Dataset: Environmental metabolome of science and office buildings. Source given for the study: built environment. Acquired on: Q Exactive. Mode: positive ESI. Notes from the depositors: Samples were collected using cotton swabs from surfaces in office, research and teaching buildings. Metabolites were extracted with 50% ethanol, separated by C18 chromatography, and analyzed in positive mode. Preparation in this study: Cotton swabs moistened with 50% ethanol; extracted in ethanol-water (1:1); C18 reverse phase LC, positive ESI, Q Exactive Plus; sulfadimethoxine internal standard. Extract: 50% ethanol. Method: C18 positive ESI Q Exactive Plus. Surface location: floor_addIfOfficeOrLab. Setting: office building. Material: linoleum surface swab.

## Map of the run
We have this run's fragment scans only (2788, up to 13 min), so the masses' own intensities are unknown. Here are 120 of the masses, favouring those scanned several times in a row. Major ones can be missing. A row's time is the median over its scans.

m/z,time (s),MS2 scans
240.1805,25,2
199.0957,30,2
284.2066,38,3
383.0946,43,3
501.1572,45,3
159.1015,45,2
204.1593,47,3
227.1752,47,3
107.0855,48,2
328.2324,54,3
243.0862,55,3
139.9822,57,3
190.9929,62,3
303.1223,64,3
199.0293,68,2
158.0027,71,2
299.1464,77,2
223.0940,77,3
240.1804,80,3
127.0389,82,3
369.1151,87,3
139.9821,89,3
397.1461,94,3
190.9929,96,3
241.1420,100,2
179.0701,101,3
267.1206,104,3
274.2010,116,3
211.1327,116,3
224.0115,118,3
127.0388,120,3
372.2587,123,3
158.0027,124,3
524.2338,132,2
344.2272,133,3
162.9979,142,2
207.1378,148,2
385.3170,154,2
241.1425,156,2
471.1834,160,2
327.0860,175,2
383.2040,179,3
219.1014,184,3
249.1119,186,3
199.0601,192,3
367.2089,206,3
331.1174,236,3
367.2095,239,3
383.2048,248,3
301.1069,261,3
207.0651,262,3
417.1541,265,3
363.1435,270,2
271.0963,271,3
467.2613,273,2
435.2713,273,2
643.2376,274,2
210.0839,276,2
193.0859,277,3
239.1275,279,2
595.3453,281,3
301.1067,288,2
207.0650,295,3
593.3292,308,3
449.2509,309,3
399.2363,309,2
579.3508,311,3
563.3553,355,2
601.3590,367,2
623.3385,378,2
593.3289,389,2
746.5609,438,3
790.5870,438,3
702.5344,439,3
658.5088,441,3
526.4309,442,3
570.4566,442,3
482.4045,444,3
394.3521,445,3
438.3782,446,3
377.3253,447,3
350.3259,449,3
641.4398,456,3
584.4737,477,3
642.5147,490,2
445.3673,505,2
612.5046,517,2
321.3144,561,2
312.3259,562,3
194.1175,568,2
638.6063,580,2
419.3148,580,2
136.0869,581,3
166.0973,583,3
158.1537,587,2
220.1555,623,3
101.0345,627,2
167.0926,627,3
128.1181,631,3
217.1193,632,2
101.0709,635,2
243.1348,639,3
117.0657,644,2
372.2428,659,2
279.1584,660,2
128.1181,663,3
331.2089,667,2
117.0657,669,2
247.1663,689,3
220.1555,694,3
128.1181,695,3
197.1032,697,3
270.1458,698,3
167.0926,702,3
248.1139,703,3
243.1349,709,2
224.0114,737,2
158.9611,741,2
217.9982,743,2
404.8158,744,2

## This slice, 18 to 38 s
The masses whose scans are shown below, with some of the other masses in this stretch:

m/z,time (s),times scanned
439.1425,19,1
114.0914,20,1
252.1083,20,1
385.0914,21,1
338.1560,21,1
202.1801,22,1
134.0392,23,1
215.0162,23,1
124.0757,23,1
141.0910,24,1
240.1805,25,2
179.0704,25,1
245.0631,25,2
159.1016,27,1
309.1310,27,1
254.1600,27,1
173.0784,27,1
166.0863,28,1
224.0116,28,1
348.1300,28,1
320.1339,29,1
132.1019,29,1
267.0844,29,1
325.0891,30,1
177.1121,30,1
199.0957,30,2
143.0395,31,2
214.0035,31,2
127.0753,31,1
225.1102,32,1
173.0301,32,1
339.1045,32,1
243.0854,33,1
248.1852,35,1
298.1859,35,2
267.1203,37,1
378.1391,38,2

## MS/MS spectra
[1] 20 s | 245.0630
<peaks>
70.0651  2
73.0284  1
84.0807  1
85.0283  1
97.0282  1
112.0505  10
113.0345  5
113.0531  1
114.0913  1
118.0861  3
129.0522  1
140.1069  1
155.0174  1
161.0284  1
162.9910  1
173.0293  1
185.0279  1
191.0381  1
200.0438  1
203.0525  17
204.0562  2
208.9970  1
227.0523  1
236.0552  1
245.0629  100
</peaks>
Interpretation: Losses from the precursor: C2H2O to 203.0525. By mass alone: 113.0345 C4H5N2O2+, 112.0505 C4H6N3O+, 85.0283 C4H5O2+, 73.0284 C3H5O2+, 70.0651 C4H8N+. Formula candidates: C6H9N6O5+ 0.13. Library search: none.

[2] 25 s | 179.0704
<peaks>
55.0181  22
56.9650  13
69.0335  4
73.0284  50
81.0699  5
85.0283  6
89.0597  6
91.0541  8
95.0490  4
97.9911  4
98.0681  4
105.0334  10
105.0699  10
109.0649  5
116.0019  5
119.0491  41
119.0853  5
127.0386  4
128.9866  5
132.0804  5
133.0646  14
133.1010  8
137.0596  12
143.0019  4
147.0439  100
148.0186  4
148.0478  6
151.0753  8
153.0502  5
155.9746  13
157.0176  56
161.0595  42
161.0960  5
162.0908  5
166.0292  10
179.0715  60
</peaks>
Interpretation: Likely formula C10H10O3 ([M+H]+, ion C10H11O3+). Confidence 0.81.
Fragment ions: m/z 55.0181 C3H3O+; m/z 73.0284 C3H5O2+; m/z 81.0699 C6H9+ (loss of C4H2O3); m/z 85.0283 C4H5O2+ (loss of C6H6O); m/z 91.0541 C7H7+ (loss of C3H4O3); m/z 95.0490 C6H7O+ (loss of C4H4O2); m/z 105.0334 C7H5O+ (loss of C3H6O2); m/z 105.0699 C8H9+ (loss of C2H2O3); m/z 109.0649 C7H9O+ (loss of C3H2O2); m/z 119.0491 C8H7O+ (loss of C2H4O2); m/z 133.0646 C9H9O+ (loss of CH2O2); m/z 137.0596 C8H9O2+ (loss of C2H2O); m/z 147.0439 C9H7O2+ (loss of CH4O); m/z 151.0753 C9H11O2+ (loss of CO); m/z 161.0595 C10H9O2+ (loss of H2O); m/z 179.0715 C10H11O3+ (precursor)
Structure candidates for C10H10O3 [M+H]+, most likely first: Methyl 4-hydroxycinnamate, COC(=O)C=Cc1ccc(O)cc1 (0.15); Coniferyl aldehyde, COc1cc(C=CC=O)ccc1O (0.14); 3-(3-hydroxy-4-methoxyphenyl)prop-2-enal, COc1ccc(C=CC=O)cc1O (0.03); other (0.68)

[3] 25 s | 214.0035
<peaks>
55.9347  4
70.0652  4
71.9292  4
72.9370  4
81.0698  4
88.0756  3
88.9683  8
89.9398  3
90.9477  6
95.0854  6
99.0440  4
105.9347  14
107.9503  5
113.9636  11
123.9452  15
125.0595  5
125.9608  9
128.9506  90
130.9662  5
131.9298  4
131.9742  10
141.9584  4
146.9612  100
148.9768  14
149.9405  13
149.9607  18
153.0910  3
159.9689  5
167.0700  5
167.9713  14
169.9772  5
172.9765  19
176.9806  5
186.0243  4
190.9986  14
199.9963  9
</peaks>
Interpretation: Reads as inorganic or metal-containing ion. Confidence 0.80.

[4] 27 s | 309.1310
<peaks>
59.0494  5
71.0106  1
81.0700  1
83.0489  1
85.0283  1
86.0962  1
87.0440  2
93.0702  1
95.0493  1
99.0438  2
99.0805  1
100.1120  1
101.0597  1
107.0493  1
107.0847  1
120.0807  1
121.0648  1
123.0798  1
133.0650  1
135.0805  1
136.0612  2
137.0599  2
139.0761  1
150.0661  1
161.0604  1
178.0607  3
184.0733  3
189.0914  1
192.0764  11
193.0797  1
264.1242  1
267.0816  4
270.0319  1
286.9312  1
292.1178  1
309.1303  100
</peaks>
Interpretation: Best ion formula, uncertain: C14H22NaO6+. This spectrum alone may not be enough to confirm it. Confidence 0.64.
Fragment ions: m/z 59.0494 C3H7O+; m/z 71.0106 CH4NaO2+; m/z 81.0700 C6H9+; m/z 83.0489 C5H7O+; m/z 85.0283 C4H5O2+; m/z 87.0440 C4H7O2+; m/z 93.0702 C7H9+; m/z 95.0493 C6H7O+; m/z 99.0438 C5H7O2+; m/z 99.0805 C6H11O+; m/z 101.0597 C5H9O2+; m/z 107.0493 C7H7O+; m/z 107.0847 C8H11+; m/z 121.0648 C8H9O+; m/z 123.0798 C8H11O+; m/z 133.0650 C9H9O+; m/z 135.0805 C9H11O+; m/z 137.0599 C8H9O2+; m/z 139.0761 C8H11O2+; m/z 161.0604 C10H9O2+; m/z 189.0914 C12H13O2+; m/z 309.1303 C14H22NaO6+ (precursor)

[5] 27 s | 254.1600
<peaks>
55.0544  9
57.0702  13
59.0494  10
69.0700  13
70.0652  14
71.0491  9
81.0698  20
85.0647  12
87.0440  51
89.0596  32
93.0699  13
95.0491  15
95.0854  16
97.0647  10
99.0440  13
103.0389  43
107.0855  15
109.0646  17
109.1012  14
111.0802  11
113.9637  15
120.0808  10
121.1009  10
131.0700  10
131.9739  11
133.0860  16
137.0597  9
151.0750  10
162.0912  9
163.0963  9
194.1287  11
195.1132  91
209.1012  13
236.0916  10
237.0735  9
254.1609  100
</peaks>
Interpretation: Best ion formula, uncertain: C10H24NO6+. Confidence 0.56.
Fragment ions: m/z 55.0544 C4H7+; m/z 57.0702 C4H9+; m/z 59.0494 C3H7O+; m/z 69.0700 C5H9+; m/z 71.0491 C4H7O+; m/z 81.0698 C6H9+; m/z 85.0647 C5H9O+; m/z 87.0440 C4H7O2+; m/z 89.0596 C4H9O2+; m/z 93.0699 C7H9+; m/z 95.0491 C6H7O+; m/z 95.0854 C7H11+; m/z 97.0647 C6H9O+; m/z 99.0440 C5H7O2+; m/z 103.0389 C4H7O3+; m/z 107.0855 C8H11+; m/z 109.0646 C7H9O+; m/z 109.1012 C8H13+; m/z 111.0802 C7H11O+; m/z 121.1009 C9H13+; m/z 131.0700 C6H11O3+; m/z 133.0860 C6H13O3+; m/z 137.0597 C8H9O2+; m/z 151.0750 C9H11O2+; m/z 163.0963 C7H15O4+ (loss of C3H9NO2); m/z 209.1012 C8H17O6+ (loss of C2H7N); m/z 254.1609 C10H24NO6+ (precursor)

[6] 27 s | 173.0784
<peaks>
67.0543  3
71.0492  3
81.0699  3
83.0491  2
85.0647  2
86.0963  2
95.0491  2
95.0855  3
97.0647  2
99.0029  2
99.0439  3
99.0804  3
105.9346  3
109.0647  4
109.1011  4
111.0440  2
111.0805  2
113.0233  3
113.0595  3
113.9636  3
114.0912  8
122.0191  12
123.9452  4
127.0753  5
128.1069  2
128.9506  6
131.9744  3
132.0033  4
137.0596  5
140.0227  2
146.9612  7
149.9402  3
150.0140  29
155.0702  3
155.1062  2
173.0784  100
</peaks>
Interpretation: Reads as inorganic or metal-containing ion. This scan alone may not settle the call. Confidence 0.78.

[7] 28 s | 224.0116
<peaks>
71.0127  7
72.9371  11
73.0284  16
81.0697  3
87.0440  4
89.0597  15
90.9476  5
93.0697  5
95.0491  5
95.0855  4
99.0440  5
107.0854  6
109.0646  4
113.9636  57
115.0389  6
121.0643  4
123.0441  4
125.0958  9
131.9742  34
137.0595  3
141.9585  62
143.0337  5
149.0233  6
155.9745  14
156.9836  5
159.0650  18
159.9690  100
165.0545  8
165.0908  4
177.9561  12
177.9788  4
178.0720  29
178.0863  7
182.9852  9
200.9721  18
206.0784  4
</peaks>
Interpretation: Probably not a sample metabolite as such: iron adduct ion, FeC7H10N3O2+. Confidence 0.86.

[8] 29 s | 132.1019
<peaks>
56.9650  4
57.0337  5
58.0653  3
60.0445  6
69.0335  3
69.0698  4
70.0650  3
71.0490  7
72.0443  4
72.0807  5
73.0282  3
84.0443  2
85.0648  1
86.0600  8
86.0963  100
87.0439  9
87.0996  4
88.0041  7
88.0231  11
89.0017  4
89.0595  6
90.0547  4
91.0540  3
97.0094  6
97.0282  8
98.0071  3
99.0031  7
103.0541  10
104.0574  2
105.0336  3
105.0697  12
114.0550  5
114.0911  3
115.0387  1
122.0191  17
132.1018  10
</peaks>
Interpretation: Likely formula C6H13NO2 ([M+H]+, ion C6H14NO2+). Confidence 0.76. Likely class: Carboxylic acids and derivatives.
Fragment ions: m/z 57.0337 C3H5O+ (loss of C3H9NO); m/z 60.0445 C2H6NO+ (loss of C4H8O); m/z 71.0490 C4H7O+ (loss of C2H7NO); m/z 72.0807 C4H10N+ (loss of C2H4O2); m/z 86.0600 C4H8NO+ (loss of C2H6O); m/z 86.0963 C5H12N+ (loss of CH2O2); m/z 87.0439 C4H7O2+ (loss of C2H7N); m/z 89.0595 C4H9O2+ (loss of C2H5N); m/z 132.1018 C6H14NO2+ (precursor)
Structure candidates for C6H13NO2 [M+H]+, most likely first: Isoleucine, CCC(C)C(N)C(=O)O (0.07); Leucine, CC(C)CC(N)C(=O)O (0.06); 2-(propylamino)propanoic acid, CCCNC(C)C(=O)O (0.05); other (0.82)

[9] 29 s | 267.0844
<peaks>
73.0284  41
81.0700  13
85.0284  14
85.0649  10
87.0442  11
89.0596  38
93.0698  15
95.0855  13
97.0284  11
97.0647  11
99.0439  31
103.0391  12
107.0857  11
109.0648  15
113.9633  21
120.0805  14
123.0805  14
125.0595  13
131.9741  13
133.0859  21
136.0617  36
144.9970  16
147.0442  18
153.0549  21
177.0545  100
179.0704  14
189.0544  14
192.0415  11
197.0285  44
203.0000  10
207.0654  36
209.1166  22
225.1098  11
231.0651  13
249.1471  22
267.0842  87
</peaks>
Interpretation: By mass alone: 153.0549 C8H9O3+, 136.0617 C5H6N5+, 133.0859 C6H13O3+, 125.0595 C7H9O2+, 123.0805 C8H11O+, 120.0805 C8H10N+, 109.0648 C7H9O+, 107.0857 C8H11+, 103.0391 C4H7O3+, 99.0439 C5H7O2+, 97.0647 C6H9O+, 97.0284 C5H5O2+, 95.0855 C7H11+, 93.0698 C7H9+, 89.0596 C4H9O2+, 87.0442 C4H7O2+, 85.0649 C5H9O+, 85.0284 C4H5O2+, 81.0700 C6H9+, 73.0284 C3H5O2+. Often a marker: 136.0617 (protonated adenine), 133.0859 (polyethylene glycol unit), 89.0596 (polyethylene glycol unit); isomers are possible. No formula scored well. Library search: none.

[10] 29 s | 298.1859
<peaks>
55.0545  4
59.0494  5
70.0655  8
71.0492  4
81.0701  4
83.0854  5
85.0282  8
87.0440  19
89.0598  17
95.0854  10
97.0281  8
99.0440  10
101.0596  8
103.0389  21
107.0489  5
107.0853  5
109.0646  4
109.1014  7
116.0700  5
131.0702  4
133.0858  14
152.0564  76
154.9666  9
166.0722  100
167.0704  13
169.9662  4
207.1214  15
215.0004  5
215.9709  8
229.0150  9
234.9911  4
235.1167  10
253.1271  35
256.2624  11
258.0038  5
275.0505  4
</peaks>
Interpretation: Composition C12H28NO7+; not identified further. This scan alone may not settle the call.

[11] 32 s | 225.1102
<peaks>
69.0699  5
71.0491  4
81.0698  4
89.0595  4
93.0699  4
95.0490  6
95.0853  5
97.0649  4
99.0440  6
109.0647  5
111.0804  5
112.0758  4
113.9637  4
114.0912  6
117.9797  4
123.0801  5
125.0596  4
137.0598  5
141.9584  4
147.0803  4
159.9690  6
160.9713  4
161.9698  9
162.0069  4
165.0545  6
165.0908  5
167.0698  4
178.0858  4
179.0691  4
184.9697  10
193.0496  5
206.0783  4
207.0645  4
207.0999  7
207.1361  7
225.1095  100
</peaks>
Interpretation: Best ion formula, uncertain: C10H18NaO4+. This scan alone may not settle the call.

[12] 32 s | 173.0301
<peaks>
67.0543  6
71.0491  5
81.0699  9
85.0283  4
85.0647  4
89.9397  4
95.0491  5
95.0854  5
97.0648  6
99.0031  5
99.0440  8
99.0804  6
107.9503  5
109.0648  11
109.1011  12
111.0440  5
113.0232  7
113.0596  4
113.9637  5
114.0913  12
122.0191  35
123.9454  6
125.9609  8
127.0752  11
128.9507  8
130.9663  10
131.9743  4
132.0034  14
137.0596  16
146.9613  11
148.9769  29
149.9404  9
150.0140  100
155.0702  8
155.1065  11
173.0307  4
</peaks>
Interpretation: Reads as inorganic or metal-containing ion. This scan alone may not settle the call. Confidence 0.78.

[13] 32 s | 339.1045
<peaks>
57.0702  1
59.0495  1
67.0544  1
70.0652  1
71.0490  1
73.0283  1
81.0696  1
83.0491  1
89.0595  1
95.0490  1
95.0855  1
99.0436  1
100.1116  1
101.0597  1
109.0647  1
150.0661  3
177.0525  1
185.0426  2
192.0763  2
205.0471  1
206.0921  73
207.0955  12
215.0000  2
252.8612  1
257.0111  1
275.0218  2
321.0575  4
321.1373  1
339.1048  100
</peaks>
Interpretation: Composition C14H20NaO8+; not identified further.

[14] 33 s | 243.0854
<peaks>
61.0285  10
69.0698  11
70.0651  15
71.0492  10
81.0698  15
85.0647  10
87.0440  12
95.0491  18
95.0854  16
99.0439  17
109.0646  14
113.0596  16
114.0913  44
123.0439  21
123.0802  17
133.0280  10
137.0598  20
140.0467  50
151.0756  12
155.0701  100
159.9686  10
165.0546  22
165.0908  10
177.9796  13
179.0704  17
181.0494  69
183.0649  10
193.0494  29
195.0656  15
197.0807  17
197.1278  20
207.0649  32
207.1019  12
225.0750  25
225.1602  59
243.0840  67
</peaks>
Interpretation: Losses from the precursor: H2O to 225.0750, 2 H2O to 207.0649, CH2O2 to 197.0807, CH2O2 + H2O to 179.0704. By mass alone: 155.0701 C8H11O3+, 151.0756 C9H11O2+, 137.0598 C8H9O2+, 123.0802 C8H11O+, 123.0439 C7H7O2+, 113.0596 C6H9O2+, 109.0646 C7H9O+, 99.0439 C5H7O2+, 95.0854 C7H11+, 95.0491 C6H7O+, 87.0440 C4H7O2+, 85.0647 C5H9O+, 81.0698 C6H9+, 71.0492 C4H7O+, 70.0651 C4H8N+, 69.0698 C5H9+, 61.0285 C2H5O2+. Often a marker: 70.0651 (proline immonium); isomers are possible. No formula scored well. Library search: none.

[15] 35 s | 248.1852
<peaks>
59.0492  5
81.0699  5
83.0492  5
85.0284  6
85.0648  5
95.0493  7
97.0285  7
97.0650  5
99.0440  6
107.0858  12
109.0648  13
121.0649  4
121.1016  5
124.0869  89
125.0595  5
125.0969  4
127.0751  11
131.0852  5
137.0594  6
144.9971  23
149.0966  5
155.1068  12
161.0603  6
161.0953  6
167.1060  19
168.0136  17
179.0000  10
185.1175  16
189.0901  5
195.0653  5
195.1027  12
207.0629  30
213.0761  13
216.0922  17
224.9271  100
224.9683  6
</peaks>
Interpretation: Best ion formula, uncertain: C12H26NO4+. This scan alone may not settle the call. Some main peaks are unassigned, so the spectrum may be mixed.

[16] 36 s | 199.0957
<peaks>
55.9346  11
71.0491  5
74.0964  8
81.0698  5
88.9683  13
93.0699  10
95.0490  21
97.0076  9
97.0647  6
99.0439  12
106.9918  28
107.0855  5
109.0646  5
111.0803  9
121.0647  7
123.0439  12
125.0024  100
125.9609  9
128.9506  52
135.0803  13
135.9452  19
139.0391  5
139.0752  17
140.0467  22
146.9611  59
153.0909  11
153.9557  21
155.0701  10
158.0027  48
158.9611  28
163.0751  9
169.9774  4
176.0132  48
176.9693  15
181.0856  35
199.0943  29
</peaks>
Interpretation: Likely formula C10H14O4 ([M+H]+, ion C10H15O4+). Some main peaks are unassigned, so the spectrum may be mixed.

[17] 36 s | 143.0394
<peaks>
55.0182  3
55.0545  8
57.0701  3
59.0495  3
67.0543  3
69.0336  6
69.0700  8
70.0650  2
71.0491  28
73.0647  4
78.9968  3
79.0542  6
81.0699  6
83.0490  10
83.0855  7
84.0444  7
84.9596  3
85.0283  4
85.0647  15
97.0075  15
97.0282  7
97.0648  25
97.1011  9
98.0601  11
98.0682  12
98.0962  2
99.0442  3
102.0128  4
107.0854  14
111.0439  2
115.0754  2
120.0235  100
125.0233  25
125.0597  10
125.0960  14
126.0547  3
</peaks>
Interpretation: By mass alone: 98.0601 C5H8NO+, 97.0648 C6H9O+, 84.0444 C4H6NO+, 83.0490 C5H7O+, 81.0699 C6H9+, 79.0542 C6H7+, 71.0491 C4H7O+, 69.0700 C5H9+, 69.0336 C4H5O+. No formula scored well. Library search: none.

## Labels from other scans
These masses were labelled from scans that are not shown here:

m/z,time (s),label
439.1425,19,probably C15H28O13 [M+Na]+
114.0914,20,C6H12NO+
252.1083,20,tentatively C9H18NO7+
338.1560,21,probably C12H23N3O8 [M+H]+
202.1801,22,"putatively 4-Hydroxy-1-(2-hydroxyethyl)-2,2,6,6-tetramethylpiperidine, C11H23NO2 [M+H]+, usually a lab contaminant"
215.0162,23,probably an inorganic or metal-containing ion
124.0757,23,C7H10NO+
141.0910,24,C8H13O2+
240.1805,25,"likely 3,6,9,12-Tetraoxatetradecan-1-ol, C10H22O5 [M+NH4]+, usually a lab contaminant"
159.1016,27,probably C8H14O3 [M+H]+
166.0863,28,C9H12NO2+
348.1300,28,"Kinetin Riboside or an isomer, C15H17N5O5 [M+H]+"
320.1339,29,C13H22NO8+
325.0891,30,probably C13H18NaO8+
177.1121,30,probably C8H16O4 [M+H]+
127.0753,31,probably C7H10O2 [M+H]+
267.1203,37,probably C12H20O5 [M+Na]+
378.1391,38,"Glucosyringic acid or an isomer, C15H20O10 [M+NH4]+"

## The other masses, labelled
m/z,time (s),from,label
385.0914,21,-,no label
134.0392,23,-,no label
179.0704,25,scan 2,probably C10H10O3 [M+H]+
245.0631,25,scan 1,no label
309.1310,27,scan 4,tentatively C14H22NaO6+
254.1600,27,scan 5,tentatively C10H24NO6+
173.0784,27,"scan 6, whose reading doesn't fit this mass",no label
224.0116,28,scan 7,probably an iron adduct ion
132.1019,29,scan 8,probably C6H13NO2 [M+H]+
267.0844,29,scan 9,no label
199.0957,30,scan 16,probably C10H14O4 [M+H]+ (the spectrum may be mixed)
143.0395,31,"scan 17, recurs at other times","no label (perhaps background, or a peak's tail)"
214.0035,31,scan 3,probably an inorganic or metal-containing ion
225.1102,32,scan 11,tentatively C10H18NaO4+
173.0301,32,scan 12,probably an inorganic or metal-containing ion
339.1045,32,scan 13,probably C14H20NaO8+
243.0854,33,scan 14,no label
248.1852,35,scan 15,tentatively C12H26NO4+ (the spectrum may be mixed)
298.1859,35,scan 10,probably C12H28NO7+